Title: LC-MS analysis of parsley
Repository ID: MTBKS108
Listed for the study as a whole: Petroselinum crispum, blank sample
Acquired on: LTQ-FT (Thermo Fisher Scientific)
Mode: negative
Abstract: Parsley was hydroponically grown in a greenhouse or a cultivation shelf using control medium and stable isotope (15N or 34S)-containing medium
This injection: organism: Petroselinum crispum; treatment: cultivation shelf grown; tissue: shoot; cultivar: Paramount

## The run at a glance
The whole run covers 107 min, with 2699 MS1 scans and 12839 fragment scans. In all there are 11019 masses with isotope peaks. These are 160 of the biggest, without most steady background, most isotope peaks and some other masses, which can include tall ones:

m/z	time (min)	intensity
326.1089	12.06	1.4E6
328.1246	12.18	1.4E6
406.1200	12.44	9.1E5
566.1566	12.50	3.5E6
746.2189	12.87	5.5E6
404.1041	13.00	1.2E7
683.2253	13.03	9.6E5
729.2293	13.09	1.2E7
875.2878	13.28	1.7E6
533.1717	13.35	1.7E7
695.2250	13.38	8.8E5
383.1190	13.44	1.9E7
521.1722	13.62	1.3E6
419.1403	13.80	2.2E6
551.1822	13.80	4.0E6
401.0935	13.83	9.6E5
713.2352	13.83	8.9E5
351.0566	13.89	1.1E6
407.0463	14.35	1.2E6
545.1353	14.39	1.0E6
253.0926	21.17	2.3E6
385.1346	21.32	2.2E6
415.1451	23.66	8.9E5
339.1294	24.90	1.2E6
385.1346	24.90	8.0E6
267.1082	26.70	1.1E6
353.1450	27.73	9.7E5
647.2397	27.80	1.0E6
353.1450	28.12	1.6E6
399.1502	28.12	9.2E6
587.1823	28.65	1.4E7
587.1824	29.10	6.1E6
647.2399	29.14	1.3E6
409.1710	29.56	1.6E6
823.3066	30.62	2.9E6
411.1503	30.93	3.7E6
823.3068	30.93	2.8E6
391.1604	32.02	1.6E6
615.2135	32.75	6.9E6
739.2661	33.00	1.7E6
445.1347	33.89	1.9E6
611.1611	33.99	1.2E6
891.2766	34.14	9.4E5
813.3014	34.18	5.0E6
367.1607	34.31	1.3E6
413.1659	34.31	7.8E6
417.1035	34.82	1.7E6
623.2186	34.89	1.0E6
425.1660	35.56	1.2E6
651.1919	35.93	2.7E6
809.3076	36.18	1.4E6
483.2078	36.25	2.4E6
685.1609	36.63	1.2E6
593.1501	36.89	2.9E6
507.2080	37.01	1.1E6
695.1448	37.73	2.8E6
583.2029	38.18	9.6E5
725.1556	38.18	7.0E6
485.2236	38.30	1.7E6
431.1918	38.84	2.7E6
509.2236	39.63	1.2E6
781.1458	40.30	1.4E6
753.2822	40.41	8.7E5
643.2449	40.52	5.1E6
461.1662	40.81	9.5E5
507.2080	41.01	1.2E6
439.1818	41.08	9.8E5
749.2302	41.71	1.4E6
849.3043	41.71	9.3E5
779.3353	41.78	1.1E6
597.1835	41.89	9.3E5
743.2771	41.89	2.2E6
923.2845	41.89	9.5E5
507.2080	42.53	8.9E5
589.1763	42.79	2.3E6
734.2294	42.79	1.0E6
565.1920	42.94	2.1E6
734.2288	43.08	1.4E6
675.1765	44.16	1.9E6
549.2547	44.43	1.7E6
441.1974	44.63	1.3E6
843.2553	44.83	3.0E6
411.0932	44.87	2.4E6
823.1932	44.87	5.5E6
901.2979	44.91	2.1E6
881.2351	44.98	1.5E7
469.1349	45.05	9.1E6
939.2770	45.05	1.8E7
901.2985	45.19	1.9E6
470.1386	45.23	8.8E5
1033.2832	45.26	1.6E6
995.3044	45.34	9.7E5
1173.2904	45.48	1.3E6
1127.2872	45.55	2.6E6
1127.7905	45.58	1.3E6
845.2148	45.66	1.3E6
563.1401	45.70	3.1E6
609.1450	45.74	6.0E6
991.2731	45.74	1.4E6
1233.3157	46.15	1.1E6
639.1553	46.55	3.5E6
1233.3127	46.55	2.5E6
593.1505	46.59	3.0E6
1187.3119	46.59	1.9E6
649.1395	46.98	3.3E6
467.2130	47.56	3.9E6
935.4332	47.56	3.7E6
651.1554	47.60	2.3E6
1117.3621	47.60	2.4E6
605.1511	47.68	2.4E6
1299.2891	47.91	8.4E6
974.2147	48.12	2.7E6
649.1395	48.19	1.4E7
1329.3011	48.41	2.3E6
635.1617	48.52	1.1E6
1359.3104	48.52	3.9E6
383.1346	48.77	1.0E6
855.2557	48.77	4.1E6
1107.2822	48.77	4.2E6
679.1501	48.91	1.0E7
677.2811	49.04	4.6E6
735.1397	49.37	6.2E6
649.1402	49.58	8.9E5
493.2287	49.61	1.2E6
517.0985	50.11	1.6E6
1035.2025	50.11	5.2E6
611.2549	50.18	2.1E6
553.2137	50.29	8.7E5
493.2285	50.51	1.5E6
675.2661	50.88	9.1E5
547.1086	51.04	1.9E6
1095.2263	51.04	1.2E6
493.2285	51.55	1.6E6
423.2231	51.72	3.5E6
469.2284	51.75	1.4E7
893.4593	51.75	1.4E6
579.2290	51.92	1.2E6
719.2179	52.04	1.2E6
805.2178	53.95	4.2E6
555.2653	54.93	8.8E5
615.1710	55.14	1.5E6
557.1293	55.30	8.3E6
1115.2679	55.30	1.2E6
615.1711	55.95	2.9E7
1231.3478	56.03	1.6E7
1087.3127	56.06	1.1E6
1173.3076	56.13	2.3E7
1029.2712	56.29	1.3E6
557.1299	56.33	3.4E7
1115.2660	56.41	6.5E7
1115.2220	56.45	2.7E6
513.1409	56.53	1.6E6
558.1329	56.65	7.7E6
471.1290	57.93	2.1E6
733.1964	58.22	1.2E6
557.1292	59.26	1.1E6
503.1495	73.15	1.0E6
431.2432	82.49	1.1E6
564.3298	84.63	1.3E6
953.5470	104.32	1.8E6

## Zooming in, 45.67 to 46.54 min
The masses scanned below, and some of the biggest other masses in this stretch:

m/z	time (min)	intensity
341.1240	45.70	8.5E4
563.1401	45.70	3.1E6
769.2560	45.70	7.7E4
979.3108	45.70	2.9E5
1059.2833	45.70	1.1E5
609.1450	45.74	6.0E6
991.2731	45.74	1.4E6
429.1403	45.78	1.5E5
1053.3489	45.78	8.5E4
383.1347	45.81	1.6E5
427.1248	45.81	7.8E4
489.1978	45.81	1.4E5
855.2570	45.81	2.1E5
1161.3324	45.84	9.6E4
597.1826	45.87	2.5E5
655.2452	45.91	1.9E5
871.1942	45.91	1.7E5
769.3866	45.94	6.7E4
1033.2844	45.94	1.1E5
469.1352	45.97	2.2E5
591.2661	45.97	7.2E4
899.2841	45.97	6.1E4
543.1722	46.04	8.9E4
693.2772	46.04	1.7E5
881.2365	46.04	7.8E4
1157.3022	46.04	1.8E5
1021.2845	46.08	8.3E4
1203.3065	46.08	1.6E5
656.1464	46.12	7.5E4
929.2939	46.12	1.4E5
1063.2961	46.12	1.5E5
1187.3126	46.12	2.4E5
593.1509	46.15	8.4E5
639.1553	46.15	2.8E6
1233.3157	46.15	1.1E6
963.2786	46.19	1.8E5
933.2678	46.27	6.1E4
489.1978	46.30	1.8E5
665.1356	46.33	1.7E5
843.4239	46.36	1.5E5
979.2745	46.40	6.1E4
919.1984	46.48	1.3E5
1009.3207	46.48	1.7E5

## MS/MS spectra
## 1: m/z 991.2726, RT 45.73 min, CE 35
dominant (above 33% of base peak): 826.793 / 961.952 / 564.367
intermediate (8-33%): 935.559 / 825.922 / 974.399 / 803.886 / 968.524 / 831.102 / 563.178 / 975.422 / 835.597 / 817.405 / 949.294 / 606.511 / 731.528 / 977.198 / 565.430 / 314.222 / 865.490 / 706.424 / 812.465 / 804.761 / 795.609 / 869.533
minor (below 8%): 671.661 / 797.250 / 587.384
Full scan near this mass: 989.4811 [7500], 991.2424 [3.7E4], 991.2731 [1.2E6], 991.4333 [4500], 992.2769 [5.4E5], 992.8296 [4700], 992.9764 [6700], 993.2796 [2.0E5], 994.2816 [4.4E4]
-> Tentative composition C45H51O25-. Much of the strong signal is not assigned to this ion.

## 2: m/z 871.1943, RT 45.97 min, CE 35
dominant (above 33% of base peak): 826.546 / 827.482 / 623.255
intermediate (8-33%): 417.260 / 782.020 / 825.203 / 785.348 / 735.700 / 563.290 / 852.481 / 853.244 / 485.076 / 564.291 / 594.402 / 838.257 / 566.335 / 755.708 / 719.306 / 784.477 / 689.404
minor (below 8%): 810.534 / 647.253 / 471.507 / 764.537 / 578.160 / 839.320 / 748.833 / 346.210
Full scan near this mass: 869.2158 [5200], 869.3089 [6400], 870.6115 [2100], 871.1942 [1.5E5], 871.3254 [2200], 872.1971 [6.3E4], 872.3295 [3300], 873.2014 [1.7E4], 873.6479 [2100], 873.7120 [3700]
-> Tentative composition C40H39O22-. Much of the strong signal is not assigned to this ion.

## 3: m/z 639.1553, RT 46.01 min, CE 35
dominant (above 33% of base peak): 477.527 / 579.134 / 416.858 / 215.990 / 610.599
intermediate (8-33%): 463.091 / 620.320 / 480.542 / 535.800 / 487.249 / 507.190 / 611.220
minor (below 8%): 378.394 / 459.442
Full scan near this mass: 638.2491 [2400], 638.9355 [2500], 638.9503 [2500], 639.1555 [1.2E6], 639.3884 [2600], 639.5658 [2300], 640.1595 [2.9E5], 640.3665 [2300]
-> Tentative composition C28H31O17-. This scan alone may not settle the call. Much of the strong signal is not assigned to this ion.

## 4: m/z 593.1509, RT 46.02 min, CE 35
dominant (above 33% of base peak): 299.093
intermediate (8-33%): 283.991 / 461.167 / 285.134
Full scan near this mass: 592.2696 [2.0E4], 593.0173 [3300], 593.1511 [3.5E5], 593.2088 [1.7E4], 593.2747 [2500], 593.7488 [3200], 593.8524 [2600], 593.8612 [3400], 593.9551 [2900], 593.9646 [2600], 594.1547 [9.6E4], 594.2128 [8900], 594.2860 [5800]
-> Appears at about the same time as scan 3, and together they fit one molecule, C27H30O15, as [M+HCOO]- there and [M-H]- here. That would make the ion C27H29O15-.
Fragment ions:
  285.134 C14H21O6-
  299.093 C17H15O5-

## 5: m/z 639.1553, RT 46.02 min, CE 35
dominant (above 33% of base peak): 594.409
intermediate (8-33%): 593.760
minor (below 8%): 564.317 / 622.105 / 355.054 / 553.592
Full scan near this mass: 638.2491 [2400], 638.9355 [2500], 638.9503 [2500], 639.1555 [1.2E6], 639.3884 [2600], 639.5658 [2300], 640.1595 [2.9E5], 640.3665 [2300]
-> Tentative composition C28H31O17-. Much of the strong signal is not assigned to this ion.

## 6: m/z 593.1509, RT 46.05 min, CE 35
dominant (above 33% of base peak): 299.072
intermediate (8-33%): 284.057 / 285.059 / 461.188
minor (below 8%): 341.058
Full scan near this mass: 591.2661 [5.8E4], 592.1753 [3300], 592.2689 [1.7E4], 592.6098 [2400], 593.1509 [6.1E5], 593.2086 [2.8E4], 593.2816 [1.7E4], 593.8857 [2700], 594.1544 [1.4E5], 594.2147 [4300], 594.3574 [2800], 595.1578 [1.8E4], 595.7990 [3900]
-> Elutes with scan 3, and together they fit one molecule, C27H30O15, as [M+HCOO]- there and [M-H]- here. So this ion is probably C27H29O15-.
Fragment ions:
  299.072 C20H11O3-

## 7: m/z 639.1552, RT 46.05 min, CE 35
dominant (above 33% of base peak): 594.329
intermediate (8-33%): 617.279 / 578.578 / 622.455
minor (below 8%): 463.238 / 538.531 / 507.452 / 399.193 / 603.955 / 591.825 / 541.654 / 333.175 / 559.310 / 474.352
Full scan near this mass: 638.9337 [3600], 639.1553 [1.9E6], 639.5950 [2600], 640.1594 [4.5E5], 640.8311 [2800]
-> Tentative composition C28H31O17-. This scan alone may not settle the call. Much of the strong signal is not assigned to this ion.

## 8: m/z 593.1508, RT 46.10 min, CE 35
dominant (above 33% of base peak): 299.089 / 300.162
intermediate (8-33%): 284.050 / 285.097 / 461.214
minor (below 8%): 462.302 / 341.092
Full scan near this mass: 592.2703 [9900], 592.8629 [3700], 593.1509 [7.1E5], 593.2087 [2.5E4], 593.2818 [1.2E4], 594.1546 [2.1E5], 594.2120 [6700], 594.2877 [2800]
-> Elutes with scan 3, and the two masses fit one molecule, C27H30O15, as [M+HCOO]- there and [M-H]- here. The ion is then C27H29O15-.

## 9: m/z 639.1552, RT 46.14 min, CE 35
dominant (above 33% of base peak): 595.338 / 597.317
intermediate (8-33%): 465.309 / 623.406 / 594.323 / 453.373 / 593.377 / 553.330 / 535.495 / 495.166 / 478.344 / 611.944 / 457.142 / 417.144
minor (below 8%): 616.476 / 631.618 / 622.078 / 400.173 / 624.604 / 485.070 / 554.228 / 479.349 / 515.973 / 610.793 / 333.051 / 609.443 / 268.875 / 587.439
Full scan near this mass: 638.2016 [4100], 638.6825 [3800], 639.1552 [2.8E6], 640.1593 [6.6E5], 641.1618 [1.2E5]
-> Tentative composition C28H31O17-. Much of the strong signal is not assigned to this ion.

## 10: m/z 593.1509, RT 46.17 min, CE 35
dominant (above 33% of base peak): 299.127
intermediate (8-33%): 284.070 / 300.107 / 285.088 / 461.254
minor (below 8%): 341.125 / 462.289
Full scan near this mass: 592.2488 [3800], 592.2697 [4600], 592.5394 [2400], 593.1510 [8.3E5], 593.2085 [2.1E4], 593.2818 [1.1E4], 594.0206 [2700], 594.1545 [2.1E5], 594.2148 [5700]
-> Elutes with scan 3, and together they fit one molecule, C27H30O15, as [M+HCOO]- there and [M-H]- here. That would make the ion C27H29O15-.

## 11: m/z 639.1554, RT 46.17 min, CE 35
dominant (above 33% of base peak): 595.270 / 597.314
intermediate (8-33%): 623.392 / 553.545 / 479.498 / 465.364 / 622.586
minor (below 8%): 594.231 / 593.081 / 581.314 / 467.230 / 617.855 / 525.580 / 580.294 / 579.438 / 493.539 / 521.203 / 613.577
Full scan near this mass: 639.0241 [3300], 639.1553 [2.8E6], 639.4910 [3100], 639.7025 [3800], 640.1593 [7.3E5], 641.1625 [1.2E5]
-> Tentative composition C28H31O17-. Much of the strong signal is not assigned to this ion.

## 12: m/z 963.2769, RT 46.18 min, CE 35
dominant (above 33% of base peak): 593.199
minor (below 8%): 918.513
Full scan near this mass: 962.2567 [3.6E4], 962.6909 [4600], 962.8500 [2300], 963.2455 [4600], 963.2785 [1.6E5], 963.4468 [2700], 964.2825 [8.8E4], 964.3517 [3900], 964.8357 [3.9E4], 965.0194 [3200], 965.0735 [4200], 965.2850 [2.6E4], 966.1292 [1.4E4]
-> Tentative composition C44H51O24-. This scan alone may not settle the call.

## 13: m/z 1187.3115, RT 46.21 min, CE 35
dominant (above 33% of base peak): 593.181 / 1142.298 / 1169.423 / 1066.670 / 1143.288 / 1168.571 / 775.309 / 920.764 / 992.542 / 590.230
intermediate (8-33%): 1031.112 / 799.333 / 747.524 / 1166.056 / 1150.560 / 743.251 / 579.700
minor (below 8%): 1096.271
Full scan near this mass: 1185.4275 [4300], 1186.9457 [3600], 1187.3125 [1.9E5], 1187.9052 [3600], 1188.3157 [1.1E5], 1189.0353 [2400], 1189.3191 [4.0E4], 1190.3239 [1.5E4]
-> Tentative composition C54H59O30-. Another ion of the same compound would help confirm this. Much of the strong signal is not assigned to this ion.

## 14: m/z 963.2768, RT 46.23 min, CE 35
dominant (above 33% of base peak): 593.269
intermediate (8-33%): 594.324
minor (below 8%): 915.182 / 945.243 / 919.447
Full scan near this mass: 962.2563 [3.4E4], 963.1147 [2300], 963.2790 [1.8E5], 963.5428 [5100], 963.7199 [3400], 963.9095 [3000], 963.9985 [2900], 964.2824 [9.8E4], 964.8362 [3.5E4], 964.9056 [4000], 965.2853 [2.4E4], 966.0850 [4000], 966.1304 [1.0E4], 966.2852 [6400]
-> Tentative composition C44H51O24-. This scan alone may not settle the call. Confidence 0.82.
Fragment ions:
  593.269 C41H37O4-

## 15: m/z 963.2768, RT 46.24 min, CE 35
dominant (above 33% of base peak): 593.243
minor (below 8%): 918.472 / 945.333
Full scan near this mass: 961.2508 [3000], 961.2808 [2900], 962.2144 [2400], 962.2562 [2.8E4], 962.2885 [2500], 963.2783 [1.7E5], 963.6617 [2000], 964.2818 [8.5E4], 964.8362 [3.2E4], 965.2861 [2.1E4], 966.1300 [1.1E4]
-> Tentative composition C44H51O24-. Confidence 0.68.
Fragment ions:
  593.243 C26H41O15-

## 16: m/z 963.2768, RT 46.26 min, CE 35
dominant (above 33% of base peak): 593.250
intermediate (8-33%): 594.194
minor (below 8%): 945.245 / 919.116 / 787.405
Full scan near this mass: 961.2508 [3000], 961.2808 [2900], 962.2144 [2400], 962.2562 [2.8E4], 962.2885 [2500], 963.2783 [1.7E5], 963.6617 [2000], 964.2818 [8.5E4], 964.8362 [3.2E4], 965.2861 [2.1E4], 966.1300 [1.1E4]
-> Tentative composition C44H51O24-. This scan alone may not settle the call.

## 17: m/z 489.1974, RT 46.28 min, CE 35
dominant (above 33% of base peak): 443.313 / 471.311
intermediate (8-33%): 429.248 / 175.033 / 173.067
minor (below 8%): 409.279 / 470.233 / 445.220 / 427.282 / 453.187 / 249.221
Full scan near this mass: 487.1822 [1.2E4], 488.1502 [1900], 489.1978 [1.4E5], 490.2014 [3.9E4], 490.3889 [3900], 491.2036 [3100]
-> The ion is C22H33O12-. This scan alone may not settle the call. Much of the strong signal is not assigned to this ion.

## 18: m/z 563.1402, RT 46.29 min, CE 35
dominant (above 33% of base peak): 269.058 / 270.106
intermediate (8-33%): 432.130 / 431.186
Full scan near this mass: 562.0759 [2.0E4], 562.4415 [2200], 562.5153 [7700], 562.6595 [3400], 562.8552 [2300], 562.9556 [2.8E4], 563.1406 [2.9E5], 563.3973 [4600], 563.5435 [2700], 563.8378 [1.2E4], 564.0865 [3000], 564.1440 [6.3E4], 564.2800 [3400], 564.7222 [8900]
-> Tentative composition C26H27O14-. This scan alone may not settle the call.

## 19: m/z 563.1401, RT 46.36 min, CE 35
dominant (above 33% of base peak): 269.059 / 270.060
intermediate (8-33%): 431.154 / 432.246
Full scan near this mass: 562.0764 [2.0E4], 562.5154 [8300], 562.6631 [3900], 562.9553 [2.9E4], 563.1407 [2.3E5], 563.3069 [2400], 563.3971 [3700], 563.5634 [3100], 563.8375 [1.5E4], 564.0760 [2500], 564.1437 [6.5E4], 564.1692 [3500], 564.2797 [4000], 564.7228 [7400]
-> The ion is C26H27O14-. This scan alone may not settle the call.

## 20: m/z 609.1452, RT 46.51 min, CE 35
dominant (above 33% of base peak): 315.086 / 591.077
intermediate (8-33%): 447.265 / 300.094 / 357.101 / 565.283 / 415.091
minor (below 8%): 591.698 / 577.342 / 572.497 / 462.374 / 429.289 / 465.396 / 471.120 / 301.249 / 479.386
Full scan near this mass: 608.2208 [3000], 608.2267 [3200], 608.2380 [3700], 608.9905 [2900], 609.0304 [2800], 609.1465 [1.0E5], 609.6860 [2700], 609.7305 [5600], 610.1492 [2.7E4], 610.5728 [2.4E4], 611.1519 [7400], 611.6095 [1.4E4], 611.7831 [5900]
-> The ion is C27H29O16-. Confidence 0.94.
Fragment ions:
  315.086 C17H15O6-

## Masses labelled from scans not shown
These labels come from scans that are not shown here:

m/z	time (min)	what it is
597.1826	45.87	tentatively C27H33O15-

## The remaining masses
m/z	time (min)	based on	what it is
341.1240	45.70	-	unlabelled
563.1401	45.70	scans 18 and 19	tentatively C26H27O14-
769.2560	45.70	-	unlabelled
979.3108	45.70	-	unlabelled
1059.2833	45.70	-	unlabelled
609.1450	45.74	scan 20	C27H29O16-
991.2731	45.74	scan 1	tentatively C45H51O25- (the spectrum may be mixed)
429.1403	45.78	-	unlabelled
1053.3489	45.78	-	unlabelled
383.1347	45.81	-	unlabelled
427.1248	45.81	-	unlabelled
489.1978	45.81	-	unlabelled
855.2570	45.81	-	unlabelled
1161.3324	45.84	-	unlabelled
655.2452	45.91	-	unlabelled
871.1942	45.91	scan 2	tentatively C40H39O22- (the spectrum may be mixed)
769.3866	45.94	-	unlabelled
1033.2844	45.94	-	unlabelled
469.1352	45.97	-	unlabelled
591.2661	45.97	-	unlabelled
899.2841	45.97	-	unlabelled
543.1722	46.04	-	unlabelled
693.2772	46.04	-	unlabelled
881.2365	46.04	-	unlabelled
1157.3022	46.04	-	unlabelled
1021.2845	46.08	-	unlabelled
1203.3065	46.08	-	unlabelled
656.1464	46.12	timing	probably [M+NO3]- of the molecule that gives 639.1553 (tentatively C27H30O15)
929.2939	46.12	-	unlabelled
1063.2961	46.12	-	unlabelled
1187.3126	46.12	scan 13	tentatively C54H59O30- (the spectrum may be mixed)
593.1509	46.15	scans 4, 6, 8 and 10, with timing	probably [M-H]- of the molecule that gives 639.1553 (tentatively C27H30O15)
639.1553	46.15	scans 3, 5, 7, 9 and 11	tentatively C28H31O17- (the spectrum may be mixed), which with 593.1509 and 656.1464 fits [M+HCOO]- of C27H30O15
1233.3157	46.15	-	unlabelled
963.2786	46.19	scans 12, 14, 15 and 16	tentatively C44H51O24-
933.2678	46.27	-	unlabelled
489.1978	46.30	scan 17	probably C22H33O12- (the spectrum may be mixed)
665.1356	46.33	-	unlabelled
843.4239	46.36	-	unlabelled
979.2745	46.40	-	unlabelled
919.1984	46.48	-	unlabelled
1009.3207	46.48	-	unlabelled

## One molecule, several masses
- At 46.15 min, 3 masses probably come from one molecule, C27H30O15: 639.1553 [M+HCOO]-, 593.1509 [M-H]- and 656.1464 [M+NO3]-.